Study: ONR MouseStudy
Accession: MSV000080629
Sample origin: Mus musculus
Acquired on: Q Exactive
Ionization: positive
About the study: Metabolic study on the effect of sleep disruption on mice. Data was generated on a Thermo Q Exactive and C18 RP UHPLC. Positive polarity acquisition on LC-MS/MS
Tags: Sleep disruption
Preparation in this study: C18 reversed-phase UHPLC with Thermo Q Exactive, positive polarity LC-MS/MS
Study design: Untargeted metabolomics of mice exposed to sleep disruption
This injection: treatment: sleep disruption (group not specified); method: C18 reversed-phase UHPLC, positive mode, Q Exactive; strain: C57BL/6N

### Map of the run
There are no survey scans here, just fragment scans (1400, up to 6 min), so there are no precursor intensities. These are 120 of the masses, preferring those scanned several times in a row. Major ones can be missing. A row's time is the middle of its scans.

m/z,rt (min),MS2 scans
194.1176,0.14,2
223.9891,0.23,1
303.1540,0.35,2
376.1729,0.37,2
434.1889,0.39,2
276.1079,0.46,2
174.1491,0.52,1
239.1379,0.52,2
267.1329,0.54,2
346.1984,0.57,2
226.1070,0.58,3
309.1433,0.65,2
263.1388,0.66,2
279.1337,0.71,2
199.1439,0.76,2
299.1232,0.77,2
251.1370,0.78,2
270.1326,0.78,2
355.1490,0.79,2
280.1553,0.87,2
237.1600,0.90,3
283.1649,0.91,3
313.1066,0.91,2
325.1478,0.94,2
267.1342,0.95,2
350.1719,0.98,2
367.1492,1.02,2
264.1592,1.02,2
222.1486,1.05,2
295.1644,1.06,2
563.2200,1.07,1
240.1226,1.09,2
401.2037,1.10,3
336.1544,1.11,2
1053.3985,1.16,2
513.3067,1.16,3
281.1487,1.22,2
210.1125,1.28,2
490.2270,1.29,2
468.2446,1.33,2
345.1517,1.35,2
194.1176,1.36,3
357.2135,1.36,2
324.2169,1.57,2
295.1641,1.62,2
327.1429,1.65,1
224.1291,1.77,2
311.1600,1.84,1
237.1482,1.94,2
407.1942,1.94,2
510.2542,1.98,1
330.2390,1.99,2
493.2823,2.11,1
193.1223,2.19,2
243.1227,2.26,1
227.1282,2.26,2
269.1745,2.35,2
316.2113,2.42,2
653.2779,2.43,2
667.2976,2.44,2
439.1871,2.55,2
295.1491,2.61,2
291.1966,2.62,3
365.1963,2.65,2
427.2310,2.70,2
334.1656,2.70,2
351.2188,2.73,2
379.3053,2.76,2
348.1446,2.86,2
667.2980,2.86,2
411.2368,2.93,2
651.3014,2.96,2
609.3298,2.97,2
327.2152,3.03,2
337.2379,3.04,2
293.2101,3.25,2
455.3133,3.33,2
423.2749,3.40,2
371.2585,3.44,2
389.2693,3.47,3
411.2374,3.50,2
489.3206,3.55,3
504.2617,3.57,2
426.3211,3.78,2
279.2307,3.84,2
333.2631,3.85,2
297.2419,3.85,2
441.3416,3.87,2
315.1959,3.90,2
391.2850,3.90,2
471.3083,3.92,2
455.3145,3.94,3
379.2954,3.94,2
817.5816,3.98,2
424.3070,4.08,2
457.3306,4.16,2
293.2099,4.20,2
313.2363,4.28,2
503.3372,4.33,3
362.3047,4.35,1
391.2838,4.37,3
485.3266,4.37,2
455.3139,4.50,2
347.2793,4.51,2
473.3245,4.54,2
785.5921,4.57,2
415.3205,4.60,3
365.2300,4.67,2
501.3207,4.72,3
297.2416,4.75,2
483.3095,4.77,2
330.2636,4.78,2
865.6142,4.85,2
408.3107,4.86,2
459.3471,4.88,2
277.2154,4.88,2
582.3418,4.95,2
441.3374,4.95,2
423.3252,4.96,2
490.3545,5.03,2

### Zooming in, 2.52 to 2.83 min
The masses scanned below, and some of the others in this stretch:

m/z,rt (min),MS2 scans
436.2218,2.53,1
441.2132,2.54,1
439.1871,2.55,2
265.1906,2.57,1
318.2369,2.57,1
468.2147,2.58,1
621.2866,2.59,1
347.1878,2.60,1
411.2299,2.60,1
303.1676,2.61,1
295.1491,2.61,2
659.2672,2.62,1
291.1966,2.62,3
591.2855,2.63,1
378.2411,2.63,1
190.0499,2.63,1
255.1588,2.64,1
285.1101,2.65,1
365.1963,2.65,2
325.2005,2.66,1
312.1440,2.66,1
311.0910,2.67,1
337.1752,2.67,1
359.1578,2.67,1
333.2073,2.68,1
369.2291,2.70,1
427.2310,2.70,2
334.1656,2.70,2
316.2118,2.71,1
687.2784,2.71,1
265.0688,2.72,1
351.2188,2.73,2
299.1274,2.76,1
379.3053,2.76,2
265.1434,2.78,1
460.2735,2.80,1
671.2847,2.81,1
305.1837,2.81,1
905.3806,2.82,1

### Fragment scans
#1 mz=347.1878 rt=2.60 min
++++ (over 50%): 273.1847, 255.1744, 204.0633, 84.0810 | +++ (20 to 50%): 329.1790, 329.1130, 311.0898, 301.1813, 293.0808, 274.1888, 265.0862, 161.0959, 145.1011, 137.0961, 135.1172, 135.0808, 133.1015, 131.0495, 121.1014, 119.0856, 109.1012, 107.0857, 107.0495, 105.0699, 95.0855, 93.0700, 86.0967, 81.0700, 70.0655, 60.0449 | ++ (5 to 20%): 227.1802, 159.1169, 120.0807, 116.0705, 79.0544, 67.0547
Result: Mass differences fit H2O to 329.1790, CH2O2 to 301.1813. By mass alone: 107.0857 C8H11+, 95.0855 C7H11+, 86.0967 C5H12N+, 84.0810 C5H10N+, 70.0655 C4H8N+. Commonly read as 86.0967 (leucine or isoleucine immonium), 84.0810 (lysine or pipecolate immonium), 70.0655 (proline immonium), though other structures fit. Ranked ion formulas (unconfirmed): C19H28N2O2P+ 0.64. If right, neutral C19H27N2O2P, [M+H]+.

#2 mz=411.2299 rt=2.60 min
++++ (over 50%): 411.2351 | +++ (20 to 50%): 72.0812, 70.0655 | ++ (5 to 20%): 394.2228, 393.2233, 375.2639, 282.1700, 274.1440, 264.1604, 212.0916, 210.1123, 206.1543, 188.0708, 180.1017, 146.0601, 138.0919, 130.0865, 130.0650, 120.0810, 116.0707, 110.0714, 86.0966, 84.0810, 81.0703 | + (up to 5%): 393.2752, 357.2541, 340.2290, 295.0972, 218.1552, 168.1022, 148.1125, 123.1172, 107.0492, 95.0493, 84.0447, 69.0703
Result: By mass alone: 116.0707 C5H10NO2+, 86.0966 C5H12N+, 84.0810 C5H10N+, 72.0812 C4H10N+, 70.0655 C4H8N+. Commonly read as 86.0966 (leucine or isoleucine immonium), 84.0810 (lysine or pipecolate immonium), 70.0655 (proline immonium), though other structures fit. Ranked ion formulas (unconfirmed): C21H35N2O4S+ 0.16.

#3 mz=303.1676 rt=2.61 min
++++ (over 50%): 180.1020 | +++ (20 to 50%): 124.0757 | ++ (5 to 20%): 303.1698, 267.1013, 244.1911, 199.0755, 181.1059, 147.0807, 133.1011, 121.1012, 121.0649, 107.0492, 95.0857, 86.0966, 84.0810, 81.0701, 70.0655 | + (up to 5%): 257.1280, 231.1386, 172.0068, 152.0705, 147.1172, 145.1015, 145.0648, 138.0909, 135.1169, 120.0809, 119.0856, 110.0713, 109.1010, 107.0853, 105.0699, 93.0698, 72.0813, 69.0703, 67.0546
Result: By mass alone: 95.0857 C7H11+, 86.0966 C5H12N+, 84.0810 C5H10N+, 81.0701 C6H9+, 70.0655 C4H8N+. Commonly read as 84.0810 (lysine or pipecolate immonium), though other structures fit. Ranked ion formulas (unconfirmed): C10H28N2O6P+ 0.14.

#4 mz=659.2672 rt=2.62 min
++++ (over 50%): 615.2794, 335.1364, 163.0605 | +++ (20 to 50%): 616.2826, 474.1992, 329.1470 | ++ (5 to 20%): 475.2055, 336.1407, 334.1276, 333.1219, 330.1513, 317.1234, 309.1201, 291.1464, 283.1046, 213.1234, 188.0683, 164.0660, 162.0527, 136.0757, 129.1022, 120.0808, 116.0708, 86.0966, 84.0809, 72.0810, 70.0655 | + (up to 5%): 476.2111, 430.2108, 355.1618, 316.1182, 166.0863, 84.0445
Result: Mass differences fit CO2 to 615.2794. By mass alone: 116.0708 C5H10NO2+, 86.0966 C5H12N+, 84.0809 C5H10N+, 72.0810 C4H10N+, 70.0655 C4H8N+. Commonly read as 86.0966 (leucine or isoleucine immonium), though other structures fit.

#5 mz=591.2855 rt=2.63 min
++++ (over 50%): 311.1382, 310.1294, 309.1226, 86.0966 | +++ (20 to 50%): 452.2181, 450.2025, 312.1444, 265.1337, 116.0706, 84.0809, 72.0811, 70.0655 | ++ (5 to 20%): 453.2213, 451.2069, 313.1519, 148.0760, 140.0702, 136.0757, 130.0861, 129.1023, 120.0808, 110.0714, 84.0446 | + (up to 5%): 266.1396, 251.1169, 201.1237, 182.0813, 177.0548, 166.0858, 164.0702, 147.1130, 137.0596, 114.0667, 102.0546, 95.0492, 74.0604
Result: By mass alone: 116.0706 C5H10NO2+, 86.0966 C5H12N+, 84.0809 C5H10N+, 72.0811 C4H10N+, 70.0655 C4H8N+. Commonly read as 86.0966 (leucine or isoleucine immonium), 84.0809 (lysine or pipecolate immonium), 70.0655 (proline immonium), though other structures fit.

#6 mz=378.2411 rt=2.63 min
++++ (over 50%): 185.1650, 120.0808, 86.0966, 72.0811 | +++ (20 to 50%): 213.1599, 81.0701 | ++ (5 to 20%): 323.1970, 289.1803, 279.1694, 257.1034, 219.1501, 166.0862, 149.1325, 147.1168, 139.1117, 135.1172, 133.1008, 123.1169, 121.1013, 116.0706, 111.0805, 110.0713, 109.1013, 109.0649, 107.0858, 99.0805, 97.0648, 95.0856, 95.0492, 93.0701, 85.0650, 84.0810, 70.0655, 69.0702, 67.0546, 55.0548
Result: Assigned ions: 185.1650 C10H21N2O+, 86.0966 C5H12N+, 72.0811 C4H10N+. [M+H]+ of C20H31N3O4; a weak lead is Val-Phe-Ile, CCC(C)C(NC(=O)C(Cc1ccccc1)NC(=O)C(N)C(C)C)C(=O)O or something close to it. Class: Polypeptides.

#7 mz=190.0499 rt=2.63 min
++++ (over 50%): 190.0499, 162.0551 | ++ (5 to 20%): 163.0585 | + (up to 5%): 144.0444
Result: Likely formula C10H7NO3 ([M+H]+, ion C10H8NO3+).
Chance of each structure for C10H7NO3 [M+H]+: Kynurenic acid, O=C(O)c1cc(=O)c2ccccc2[nH]1 0.41; 8-hydroxy-2-quinolinecarboxylic acid, O=C(O)c1ccc2cccc(O)c2n1 0.07; none of these 0.52

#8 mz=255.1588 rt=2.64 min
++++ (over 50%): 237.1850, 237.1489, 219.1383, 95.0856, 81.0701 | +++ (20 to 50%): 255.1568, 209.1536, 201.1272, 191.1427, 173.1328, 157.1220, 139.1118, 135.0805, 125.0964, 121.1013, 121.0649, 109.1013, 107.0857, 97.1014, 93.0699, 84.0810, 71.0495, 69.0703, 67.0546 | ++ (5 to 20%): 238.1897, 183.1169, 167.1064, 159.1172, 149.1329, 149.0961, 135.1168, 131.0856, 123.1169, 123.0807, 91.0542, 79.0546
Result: Mass differences fit H2O to 237.1489, 2 H2O to 219.1383, 3 H2O to 201.1272, C6H10O4 to 109.1013. By mass alone: 109.1013 C8H13+, 107.0857 C8H11+, 95.0856 C7H11+, 81.0701 C6H9+, 69.0703 C5H9+.

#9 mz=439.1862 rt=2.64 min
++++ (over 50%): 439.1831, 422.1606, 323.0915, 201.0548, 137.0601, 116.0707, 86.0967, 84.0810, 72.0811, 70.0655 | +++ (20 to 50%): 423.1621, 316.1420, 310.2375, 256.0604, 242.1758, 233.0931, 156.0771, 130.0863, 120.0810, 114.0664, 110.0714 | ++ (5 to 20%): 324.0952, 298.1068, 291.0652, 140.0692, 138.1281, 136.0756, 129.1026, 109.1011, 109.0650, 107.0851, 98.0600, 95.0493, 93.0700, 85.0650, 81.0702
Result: Mass differences fit NH3 to 422.1606. Likely formula C24H26N2O6 ([M+H]+, ion C24H27N2O6+). A better scan would help confirm this.

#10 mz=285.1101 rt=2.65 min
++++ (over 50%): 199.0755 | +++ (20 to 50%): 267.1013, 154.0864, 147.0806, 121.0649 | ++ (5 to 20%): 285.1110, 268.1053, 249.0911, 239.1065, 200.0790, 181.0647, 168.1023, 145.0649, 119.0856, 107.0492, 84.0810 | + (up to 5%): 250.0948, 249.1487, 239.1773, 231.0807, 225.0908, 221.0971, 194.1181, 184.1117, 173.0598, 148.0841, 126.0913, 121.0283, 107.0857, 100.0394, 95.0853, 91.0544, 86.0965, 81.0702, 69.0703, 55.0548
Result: Likely formula C17H16O4 ([M+H]+, ion C17H17O4+).

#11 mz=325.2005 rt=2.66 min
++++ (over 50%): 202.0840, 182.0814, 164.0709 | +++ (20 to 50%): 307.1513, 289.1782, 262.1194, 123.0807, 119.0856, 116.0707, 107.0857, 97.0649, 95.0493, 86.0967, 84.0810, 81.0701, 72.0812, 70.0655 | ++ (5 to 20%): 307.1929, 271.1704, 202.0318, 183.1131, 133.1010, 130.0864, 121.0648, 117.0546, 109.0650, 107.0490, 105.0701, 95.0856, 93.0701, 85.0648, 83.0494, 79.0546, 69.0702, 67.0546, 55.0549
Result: Mass differences fit 2 H2O to 289.1782, 3 H2O to 271.1704. By mass alone: 116.0707 C5H10NO2+, 86.0967 C5H12N+, 84.0810 C5H10N+, 81.0701 C6H9+, 70.0655 C4H8N+. Commonly read as 86.0967 (leucine or isoleucine immonium), 84.0810 (lysine or pipecolate immonium), 70.0655 (proline immonium), though other structures fit.

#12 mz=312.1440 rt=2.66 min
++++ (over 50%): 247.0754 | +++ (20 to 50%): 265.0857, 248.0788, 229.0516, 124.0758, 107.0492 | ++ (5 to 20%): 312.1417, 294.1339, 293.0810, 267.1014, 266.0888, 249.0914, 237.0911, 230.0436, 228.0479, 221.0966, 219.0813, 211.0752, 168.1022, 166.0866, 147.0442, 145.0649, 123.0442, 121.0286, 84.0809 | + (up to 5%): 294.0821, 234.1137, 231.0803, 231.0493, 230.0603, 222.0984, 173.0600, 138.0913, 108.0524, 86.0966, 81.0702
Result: Reads as metal adduct ion.

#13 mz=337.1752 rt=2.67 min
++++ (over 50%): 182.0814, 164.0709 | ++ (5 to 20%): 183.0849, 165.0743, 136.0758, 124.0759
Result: Likely formula C17H24N2O5 ([M+H]+, ion C17H25N2O5+). A better scan would help confirm this.

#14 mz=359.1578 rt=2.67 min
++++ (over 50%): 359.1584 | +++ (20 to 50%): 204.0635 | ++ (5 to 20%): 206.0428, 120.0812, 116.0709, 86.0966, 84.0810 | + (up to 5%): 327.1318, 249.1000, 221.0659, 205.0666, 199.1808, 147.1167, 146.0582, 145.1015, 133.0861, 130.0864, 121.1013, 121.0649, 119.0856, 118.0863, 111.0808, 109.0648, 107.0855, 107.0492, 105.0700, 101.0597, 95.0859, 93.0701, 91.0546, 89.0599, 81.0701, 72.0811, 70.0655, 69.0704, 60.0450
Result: Elutes with scan 13, and the two masses fit one molecule, C17H24N2O5, as [M+H]+ there and [M+Na]+ here. So this ion is probably C17H24N2NaO5+.

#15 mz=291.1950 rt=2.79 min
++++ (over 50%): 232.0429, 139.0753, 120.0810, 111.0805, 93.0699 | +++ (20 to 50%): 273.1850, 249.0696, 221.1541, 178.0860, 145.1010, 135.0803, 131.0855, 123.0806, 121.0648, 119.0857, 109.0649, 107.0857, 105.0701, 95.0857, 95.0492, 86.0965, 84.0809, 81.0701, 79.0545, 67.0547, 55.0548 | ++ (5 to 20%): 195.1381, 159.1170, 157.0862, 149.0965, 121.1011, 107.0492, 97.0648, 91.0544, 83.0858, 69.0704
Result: Mass differences fit H2O to 273.1850. By mass alone: 95.0857 C7H11+, 93.0699 C7H9+, 84.0809 C5H10N+, 81.0701 C6H9+, 67.0547 C5H7+. Commonly read as 84.0809 (lysine or pipecolate immonium), though other structures fit.

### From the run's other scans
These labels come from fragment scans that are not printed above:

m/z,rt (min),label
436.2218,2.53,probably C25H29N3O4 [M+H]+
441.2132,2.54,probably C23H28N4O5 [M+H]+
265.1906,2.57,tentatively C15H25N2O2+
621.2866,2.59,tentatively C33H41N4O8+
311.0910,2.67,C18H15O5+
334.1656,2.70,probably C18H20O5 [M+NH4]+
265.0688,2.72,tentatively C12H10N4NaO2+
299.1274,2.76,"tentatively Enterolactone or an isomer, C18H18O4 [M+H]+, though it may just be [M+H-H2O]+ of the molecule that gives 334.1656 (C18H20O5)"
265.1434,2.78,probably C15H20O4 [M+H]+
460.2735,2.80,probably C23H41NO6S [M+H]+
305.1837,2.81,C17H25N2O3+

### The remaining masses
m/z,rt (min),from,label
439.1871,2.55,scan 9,probably C24H26N2O6 [M+H]+
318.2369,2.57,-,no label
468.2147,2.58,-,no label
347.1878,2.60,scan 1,no label
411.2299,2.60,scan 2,no label
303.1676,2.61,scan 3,no label
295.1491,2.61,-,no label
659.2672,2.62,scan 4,no label
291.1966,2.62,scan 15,no label
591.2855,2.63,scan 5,no label
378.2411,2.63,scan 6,"tentatively Val-Phe-Ile or an isomer, C20H31N3O4 [M+H]+"
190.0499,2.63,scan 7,probably C10H7NO3 [M+H]+
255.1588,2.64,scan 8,no label
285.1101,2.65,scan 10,probably C17H16O4 [M+H]+
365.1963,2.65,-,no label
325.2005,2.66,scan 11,no label
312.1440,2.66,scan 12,probably a metal adduct ion
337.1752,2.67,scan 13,probably C17H24N2O5 [M+H]+
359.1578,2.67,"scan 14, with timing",probably [M+Na]+ of the molecule that gives 337.1752 (C17H24N2O5)
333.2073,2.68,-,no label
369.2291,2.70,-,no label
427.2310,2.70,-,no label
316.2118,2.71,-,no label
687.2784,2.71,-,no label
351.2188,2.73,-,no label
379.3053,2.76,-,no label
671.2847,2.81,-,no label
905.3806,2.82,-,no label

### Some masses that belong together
- At 2.67 min, 2 masses probably come from one molecule, C17H24N2O5: 337.1752 [M+H]+ and 359.1578 [M+Na]+.